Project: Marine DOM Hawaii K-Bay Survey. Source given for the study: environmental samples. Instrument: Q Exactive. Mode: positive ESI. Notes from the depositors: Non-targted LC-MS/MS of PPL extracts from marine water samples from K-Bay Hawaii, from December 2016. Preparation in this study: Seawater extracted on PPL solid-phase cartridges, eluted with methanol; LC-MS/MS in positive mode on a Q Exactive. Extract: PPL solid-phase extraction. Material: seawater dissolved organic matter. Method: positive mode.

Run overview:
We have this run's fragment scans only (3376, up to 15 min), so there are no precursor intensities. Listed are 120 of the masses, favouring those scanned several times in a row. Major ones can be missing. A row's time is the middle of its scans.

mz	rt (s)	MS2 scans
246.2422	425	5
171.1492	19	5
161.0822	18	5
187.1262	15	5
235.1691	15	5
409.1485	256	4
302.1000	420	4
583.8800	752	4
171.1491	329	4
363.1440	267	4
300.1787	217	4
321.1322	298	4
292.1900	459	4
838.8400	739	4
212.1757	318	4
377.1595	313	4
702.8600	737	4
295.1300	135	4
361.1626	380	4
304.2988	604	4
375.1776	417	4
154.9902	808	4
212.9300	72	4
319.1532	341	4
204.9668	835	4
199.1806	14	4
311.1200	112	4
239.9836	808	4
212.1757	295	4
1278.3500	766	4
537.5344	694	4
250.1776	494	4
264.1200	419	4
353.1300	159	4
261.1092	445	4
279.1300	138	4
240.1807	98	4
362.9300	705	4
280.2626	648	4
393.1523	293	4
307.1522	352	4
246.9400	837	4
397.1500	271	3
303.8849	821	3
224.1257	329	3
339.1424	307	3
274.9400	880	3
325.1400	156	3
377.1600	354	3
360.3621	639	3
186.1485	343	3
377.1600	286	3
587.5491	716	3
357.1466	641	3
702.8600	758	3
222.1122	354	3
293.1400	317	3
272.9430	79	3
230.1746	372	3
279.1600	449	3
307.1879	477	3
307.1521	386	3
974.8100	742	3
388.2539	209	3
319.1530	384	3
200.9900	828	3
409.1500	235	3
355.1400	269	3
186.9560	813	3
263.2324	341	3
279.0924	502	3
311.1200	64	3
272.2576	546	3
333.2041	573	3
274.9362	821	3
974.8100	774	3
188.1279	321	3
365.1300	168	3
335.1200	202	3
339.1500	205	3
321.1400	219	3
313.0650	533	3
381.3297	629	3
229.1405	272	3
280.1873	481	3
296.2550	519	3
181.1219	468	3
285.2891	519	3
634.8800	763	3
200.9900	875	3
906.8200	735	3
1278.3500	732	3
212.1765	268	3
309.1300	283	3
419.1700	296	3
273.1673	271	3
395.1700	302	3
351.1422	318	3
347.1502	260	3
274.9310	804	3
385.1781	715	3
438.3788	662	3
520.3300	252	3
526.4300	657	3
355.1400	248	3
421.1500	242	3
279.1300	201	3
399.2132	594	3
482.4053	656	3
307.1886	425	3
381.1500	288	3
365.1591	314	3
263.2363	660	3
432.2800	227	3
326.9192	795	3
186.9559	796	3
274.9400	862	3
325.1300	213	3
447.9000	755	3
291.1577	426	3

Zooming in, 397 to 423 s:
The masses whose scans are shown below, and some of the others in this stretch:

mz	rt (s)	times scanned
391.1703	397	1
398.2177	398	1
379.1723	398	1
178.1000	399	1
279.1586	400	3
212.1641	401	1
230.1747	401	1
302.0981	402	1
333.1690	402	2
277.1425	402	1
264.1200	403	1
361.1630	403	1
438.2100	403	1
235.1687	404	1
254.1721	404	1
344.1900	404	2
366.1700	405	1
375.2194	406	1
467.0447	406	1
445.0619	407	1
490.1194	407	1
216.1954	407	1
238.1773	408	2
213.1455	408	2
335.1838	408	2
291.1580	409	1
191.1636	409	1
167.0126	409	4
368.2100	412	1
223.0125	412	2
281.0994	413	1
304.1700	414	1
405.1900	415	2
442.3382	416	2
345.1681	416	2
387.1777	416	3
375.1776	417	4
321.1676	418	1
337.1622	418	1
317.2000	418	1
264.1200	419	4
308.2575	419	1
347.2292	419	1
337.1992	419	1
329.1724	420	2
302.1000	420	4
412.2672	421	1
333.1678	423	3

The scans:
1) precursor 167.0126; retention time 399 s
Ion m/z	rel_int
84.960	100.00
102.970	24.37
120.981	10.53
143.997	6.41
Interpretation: Reads as inorganic or metal-containing ion.

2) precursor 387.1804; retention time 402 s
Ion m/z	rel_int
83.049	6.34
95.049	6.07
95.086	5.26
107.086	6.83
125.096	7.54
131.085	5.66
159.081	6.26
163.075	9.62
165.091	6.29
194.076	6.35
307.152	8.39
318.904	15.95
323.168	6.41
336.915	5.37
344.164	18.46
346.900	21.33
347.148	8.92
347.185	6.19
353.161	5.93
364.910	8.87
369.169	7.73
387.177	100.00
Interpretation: Fragments with one fitting formula: 131.085 C10H11+, 125.096 C8H13O+, 107.086 C8H11+, 95.086 C7H11+, 95.049 C6H7O+, 83.049 C5H7O+.

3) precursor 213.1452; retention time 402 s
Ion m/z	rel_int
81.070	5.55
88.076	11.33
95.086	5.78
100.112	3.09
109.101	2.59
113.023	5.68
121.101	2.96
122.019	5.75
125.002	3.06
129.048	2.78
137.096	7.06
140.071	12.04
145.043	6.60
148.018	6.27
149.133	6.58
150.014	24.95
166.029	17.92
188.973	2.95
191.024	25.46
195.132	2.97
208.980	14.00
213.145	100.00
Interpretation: Ion formula C10H22NaO3+; adduct and structure open. Another ion of the same compound would help confirm this.

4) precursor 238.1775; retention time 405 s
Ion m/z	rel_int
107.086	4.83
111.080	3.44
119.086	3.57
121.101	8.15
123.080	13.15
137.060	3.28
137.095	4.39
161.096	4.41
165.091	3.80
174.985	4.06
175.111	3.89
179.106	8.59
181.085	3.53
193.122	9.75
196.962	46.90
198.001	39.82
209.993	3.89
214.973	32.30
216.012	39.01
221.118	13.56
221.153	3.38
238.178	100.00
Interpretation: Ion formula probably C12H25NNaO2+. This scan alone may not settle the call. Much of the strong signal is not assigned to this ion.

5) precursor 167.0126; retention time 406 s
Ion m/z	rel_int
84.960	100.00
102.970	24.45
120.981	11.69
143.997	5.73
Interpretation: Reads as inorganic or metal-containing ion.

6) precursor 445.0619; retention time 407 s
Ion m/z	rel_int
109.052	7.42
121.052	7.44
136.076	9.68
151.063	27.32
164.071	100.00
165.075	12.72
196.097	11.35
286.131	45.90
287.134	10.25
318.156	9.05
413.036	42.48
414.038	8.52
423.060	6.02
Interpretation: Neutral losses: CH4O to 413.036. Fragments with one fitting formula: 136.076 C8H10NO+.

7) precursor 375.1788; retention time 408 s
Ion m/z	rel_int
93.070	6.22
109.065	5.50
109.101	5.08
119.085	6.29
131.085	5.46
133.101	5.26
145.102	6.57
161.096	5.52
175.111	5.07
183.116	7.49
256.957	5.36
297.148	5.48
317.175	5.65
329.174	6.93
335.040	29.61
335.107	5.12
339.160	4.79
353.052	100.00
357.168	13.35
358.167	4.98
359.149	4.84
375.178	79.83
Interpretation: Ion formula C21H27O6+; adduct and structure open. This scan alone may not settle the call.

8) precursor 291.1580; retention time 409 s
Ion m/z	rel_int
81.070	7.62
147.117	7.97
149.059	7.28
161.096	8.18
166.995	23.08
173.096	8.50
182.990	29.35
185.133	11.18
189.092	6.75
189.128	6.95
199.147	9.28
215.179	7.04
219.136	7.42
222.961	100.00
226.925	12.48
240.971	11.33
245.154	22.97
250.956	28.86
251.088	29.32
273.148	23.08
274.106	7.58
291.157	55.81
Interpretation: Neutral losses: H2O to 273.148, CH2O2 to 245.154. Fragments with one fitting formula: 147.117 C11H15+, 81.070 C6H9+.

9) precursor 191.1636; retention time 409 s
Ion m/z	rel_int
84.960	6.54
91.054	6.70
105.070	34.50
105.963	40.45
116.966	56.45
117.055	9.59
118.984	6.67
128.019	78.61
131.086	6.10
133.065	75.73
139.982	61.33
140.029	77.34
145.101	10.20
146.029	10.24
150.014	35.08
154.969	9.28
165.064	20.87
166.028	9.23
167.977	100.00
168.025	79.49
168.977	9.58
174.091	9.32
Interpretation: Ion formula probably C10H23O3+. This scan alone may not settle the call. Much of the strong signal is not assigned to this ion.

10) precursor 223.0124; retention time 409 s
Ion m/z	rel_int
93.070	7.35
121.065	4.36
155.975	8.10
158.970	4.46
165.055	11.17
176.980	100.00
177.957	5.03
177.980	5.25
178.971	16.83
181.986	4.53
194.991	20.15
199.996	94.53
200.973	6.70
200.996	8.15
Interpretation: Reads as metal adduct ion.

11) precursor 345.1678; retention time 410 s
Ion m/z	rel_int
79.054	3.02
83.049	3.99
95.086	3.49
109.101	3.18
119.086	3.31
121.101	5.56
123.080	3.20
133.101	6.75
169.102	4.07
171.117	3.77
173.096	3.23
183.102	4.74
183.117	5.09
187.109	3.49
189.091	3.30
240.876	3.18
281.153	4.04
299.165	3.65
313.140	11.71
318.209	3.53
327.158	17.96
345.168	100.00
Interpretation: Ion formula probably C20H25O5+. This scan alone may not settle the call.
Assigned peaks:
79.054 C6H7+
83.049 C5H7O+
95.086 C7H11+
109.101 C8H13+
119.086 C9H11+
121.101 C9H13+
123.080 C8H11O+
133.101 C10H13+
169.102 C13H13+
171.117 C13H15+
173.096 C12H13O+
183.102 C10H15O3+
183.117 C14H15+
189.091 C12H13O2+
281.153 C19H21O2+ (loss of CH2O2 + H2O)
299.165 C19H23O3+ (loss of CH2O2)
327.158 C20H23O4+ (loss of H2O)
345.168 C20H25O5+ (precursor)

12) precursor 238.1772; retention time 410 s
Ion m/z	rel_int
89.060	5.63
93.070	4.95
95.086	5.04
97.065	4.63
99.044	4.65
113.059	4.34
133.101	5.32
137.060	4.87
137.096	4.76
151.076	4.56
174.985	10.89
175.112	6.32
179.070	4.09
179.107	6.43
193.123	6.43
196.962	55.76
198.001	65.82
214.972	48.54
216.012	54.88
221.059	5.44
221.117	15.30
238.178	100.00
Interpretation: Ion formula probably C12H25NNaO2+. This scan alone may not settle the call. Much of the strong signal is not assigned to this ion.

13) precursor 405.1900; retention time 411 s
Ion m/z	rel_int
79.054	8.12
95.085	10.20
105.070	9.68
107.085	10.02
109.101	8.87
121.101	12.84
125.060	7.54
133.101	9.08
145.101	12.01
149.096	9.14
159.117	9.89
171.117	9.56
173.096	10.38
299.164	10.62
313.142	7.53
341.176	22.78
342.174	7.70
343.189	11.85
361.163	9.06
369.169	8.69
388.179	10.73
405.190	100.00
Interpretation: C22H29O7+; most likely C22H28O7 as [M+H]+. No structure assigned.
Assigned peaks:
79.054 C6H7+
95.085 C7H11+
105.070 C8H9+
107.085 C8H11+
109.101 C8H13+
121.101 C9H13+
125.060 C7H9O2+
133.101 C10H13+
145.101 C11H13+
149.096 C10H13O+
159.117 C12H15+
171.117 C13H15+
173.096 C12H13O+
299.164 C19H23O3+
313.142 C19H21O4+ (loss of C3H8O3)
341.176 C21H25O4+ (loss of CH2O2 + H2O)
369.169 C22H25O5+ (loss of 2 H2O)
405.190 C22H29O7+ (precursor)

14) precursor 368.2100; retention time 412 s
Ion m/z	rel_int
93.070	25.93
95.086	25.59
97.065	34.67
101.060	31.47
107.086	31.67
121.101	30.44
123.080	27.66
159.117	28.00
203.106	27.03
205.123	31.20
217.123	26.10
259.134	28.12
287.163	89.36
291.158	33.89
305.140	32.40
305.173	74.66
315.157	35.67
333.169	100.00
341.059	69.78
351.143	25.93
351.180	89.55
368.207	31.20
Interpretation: Fragments with one fitting formula: 159.117 C12H15+, 121.101 C9H13+, 107.086 C8H11+, 101.060 C5H9O2+, 97.065 C6H9O+, 95.086 C7H11+, 93.070 C7H9+.

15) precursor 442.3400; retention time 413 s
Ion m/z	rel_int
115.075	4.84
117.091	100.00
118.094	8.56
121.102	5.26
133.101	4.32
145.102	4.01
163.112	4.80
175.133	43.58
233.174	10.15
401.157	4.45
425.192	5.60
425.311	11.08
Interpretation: Fragments with one fitting formula: 121.102 C9H13+, 117.091 C6H13O2+.

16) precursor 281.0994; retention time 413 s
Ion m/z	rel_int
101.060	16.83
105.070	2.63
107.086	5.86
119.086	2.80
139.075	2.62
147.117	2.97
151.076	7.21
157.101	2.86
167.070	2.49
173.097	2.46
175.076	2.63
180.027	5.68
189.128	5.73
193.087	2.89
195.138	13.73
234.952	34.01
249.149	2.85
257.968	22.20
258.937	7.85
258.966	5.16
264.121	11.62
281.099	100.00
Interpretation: Ion formula probably C12H18NaO6+. Another ion of the same compound would help confirm this.

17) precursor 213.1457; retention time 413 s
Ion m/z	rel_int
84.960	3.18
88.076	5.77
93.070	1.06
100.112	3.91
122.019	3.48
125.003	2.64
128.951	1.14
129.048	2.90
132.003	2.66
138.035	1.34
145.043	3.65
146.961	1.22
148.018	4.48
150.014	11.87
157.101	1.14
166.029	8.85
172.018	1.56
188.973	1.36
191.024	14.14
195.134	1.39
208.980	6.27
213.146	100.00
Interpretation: Ion formula C10H22NaO3+; adduct and structure open. Another ion of the same compound would help confirm this.

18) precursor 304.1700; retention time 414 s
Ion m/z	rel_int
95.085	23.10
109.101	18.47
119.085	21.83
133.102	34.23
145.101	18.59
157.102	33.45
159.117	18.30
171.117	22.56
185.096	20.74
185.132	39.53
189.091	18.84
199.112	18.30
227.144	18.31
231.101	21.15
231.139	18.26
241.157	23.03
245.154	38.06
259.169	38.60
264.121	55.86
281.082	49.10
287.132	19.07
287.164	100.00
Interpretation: Fragments with one fitting formula: 171.117 C13H15+, 159.117 C12H15+, 157.102 C12H13+, 145.101 C11H13+, 133.102 C10H13+, 119.085 C9H11+, 109.101 C8H13+, 95.085 C7H11+.

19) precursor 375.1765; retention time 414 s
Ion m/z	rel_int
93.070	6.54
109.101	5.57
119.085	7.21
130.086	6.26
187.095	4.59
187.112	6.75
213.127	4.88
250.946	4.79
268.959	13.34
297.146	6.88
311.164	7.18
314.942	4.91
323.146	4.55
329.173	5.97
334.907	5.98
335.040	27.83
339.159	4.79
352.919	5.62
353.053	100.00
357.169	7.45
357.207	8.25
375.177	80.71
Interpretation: Ion formula probably C19H28NaO6+. This scan alone may not settle the call.

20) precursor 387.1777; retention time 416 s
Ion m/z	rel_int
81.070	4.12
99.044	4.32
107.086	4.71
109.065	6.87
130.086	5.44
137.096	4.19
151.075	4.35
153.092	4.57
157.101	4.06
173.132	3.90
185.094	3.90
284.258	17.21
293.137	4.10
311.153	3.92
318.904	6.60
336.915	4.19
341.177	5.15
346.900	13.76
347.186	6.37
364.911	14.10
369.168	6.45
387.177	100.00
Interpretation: Ion formula probably C20H28NaO6+.
Assigned peaks:
81.070 C6H9+
99.044 C5H7O2+
107.086 C8H11+
109.065 C7H9O+
137.096 C9H13O+
151.075 C9H11O2+
153.092 C9H13O2+
157.101 C12H13+
173.132 C13H17+
185.094 C11H14NaO+
347.186 C20H27O5+ (loss of HNaO)
369.168 C20H26NaO5+ (loss of H2O)
387.177 C20H28NaO6+ (precursor)

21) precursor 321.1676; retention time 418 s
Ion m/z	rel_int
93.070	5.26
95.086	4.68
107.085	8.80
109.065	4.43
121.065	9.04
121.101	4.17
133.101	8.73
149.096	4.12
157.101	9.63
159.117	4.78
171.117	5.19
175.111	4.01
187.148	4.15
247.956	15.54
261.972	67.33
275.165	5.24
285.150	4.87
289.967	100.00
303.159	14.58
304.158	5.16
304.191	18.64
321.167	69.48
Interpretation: Neutral losses: H2O to 303.159. Fragments with one fitting formula: 171.117 C13H15+, 157.101 C12H13+, 133.101 C10H13+, 121.065 C8H9O+, 107.085 C8H11+, 93.070 C7H9+.

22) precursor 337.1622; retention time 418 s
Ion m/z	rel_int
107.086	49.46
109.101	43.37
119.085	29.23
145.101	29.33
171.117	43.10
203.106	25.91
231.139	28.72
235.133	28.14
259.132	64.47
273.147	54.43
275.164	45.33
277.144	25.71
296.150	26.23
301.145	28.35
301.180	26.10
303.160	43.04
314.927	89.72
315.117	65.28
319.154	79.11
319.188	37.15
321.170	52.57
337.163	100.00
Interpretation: C18H25O6+; most likely C18H24O6 as [M+H]+. No structure assigned. This scan alone may not settle the call.
Possible structures for C18H24O6 [M+H]+ (probability):
0.11 Dihydrotetrodecamycin, CC1OC(=O)C2=C1OC1C(O)C3(O)CCCCC3C(C)(C2=O)C1C
0.89 not listed
Assigned peaks:
107.086 C8H11+
109.101 C8H13+
119.085 C9H11+
145.101 C11H13+
171.117 C13H15+
203.106 C13H15O2+
231.139 C15H19O2+
235.133 C14H19O3+
259.132 C16H19O3+ (loss of C2H6O3)
275.164 C17H23O3+ (loss of CH2O3)
277.144 C16H21O4+ (loss of C2H4O2)
319.154 C18H23O5+ (loss of H2O)
337.163 C18H25O6+ (precursor)

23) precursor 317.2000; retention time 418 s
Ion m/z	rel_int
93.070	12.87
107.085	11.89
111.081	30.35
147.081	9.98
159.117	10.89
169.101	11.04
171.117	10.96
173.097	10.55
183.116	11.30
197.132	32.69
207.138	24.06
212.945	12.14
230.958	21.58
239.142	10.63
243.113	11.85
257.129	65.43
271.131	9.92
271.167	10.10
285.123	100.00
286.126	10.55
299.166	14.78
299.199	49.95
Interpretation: Fragments with one fitting formula: 171.117 C13H15+, 169.101 C13H13+, 159.117 C12H15+, 111.081 C7H11O+, 107.085 C8H11+, 93.070 C7H9+.

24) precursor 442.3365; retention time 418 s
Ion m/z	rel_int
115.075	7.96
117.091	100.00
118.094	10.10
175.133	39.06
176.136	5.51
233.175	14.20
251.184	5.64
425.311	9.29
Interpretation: [M+NH4]+ of C21H44O8, probably PPG (7), CC(O)COC(C)COC(C)COC(C)COC(C)COC(C)COC(C)CO. Class: Organooxygen compounds.
Possible structures for C21H44O8 [M+NH4]+ (probability):
0.74 PPG (7), CC(O)COC(C)COC(C)COC(C)COC(C)COC(C)COC(C)CO
0.04 CC(O)COCC(C)OCC(C)OCC(C)OCC(C)OCC(C)OCC(C)O
0.22 not listed
Assigned peaks:
115.075 C6H11O2+
117.091 C6H13O2+
175.133 C9H19O3+
233.175 C12H25O4+
251.184 C12H27O5+
425.311 C21H45O8+ (loss of NH3)

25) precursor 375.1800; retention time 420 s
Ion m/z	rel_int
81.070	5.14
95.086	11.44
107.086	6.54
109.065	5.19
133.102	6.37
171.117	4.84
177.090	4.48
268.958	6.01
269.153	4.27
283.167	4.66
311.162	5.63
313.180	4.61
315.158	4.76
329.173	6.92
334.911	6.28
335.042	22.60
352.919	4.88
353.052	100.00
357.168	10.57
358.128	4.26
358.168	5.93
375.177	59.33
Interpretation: Fragments with one fitting formula: 133.102 C10H13+, 109.065 C7H9O+, 107.086 C8H11+, 95.086 C7H11+, 81.070 C6H9+.

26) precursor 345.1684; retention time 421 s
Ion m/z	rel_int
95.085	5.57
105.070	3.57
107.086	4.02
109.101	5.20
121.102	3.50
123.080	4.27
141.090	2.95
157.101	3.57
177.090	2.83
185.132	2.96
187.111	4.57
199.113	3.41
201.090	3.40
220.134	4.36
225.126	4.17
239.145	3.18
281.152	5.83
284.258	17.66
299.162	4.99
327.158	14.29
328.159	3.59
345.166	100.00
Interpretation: Neutral losses: H2O to 327.158. Fragments with one fitting formula: 157.101 C12H13+, 123.080 C8H11O+, 121.102 C9H13+, 109.101 C8H13+, 107.086 C8H11+, 105.070 C8H9+, 95.085 C7H11+.

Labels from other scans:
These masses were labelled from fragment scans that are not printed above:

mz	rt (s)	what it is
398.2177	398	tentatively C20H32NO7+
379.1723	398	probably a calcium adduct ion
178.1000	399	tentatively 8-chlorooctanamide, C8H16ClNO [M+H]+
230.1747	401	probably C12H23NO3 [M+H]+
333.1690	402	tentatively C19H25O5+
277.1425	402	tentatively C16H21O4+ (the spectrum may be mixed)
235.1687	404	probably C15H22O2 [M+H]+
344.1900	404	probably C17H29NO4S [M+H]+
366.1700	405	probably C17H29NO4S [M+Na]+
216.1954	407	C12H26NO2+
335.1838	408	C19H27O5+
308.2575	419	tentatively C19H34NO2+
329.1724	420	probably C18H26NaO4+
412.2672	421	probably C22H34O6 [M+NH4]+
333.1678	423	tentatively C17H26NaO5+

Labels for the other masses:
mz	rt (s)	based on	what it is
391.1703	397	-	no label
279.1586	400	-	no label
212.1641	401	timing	probably [M+H-H2O]+ of the molecule that gives 230.1747 (C12H23NO3)
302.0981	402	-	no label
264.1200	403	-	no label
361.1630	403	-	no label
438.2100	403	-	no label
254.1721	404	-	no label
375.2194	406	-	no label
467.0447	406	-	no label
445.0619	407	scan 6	no label
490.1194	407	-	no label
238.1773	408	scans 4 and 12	tentatively C12H25NNaO2+ (the spectrum may be mixed)
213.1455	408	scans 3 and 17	probably C10H22NaO3+
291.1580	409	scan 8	no label
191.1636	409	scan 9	tentatively C10H23O3+ (the spectrum may be mixed)
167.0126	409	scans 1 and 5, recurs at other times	probably an inorganic or metal-containing ion (perhaps background, or a peak's tail)
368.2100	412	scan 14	no label
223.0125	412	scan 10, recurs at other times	probably a metal adduct ion (perhaps background, or a peak's tail)
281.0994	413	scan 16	tentatively C12H18NaO6+
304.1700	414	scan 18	no label
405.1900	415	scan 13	probably C22H28O7 [M+H]+
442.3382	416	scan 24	likely PPG (7), C21H44O8 [M+NH4]+, usually a lab contaminant
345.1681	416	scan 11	tentatively C20H25O5+
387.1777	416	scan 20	tentatively C20H28NaO6+
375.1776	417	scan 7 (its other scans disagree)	probably C21H27O6+
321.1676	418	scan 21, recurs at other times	no label (perhaps background, or a peak's tail)
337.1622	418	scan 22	probably C18H24O6 [M+H]+
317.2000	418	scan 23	no label
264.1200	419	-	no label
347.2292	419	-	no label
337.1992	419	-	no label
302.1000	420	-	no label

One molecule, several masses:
- At 401 s, 2 masses probably come from one molecule, C12H23NO3: 230.1747 [M+H]+ and 212.1641 [M+H-H2O]+.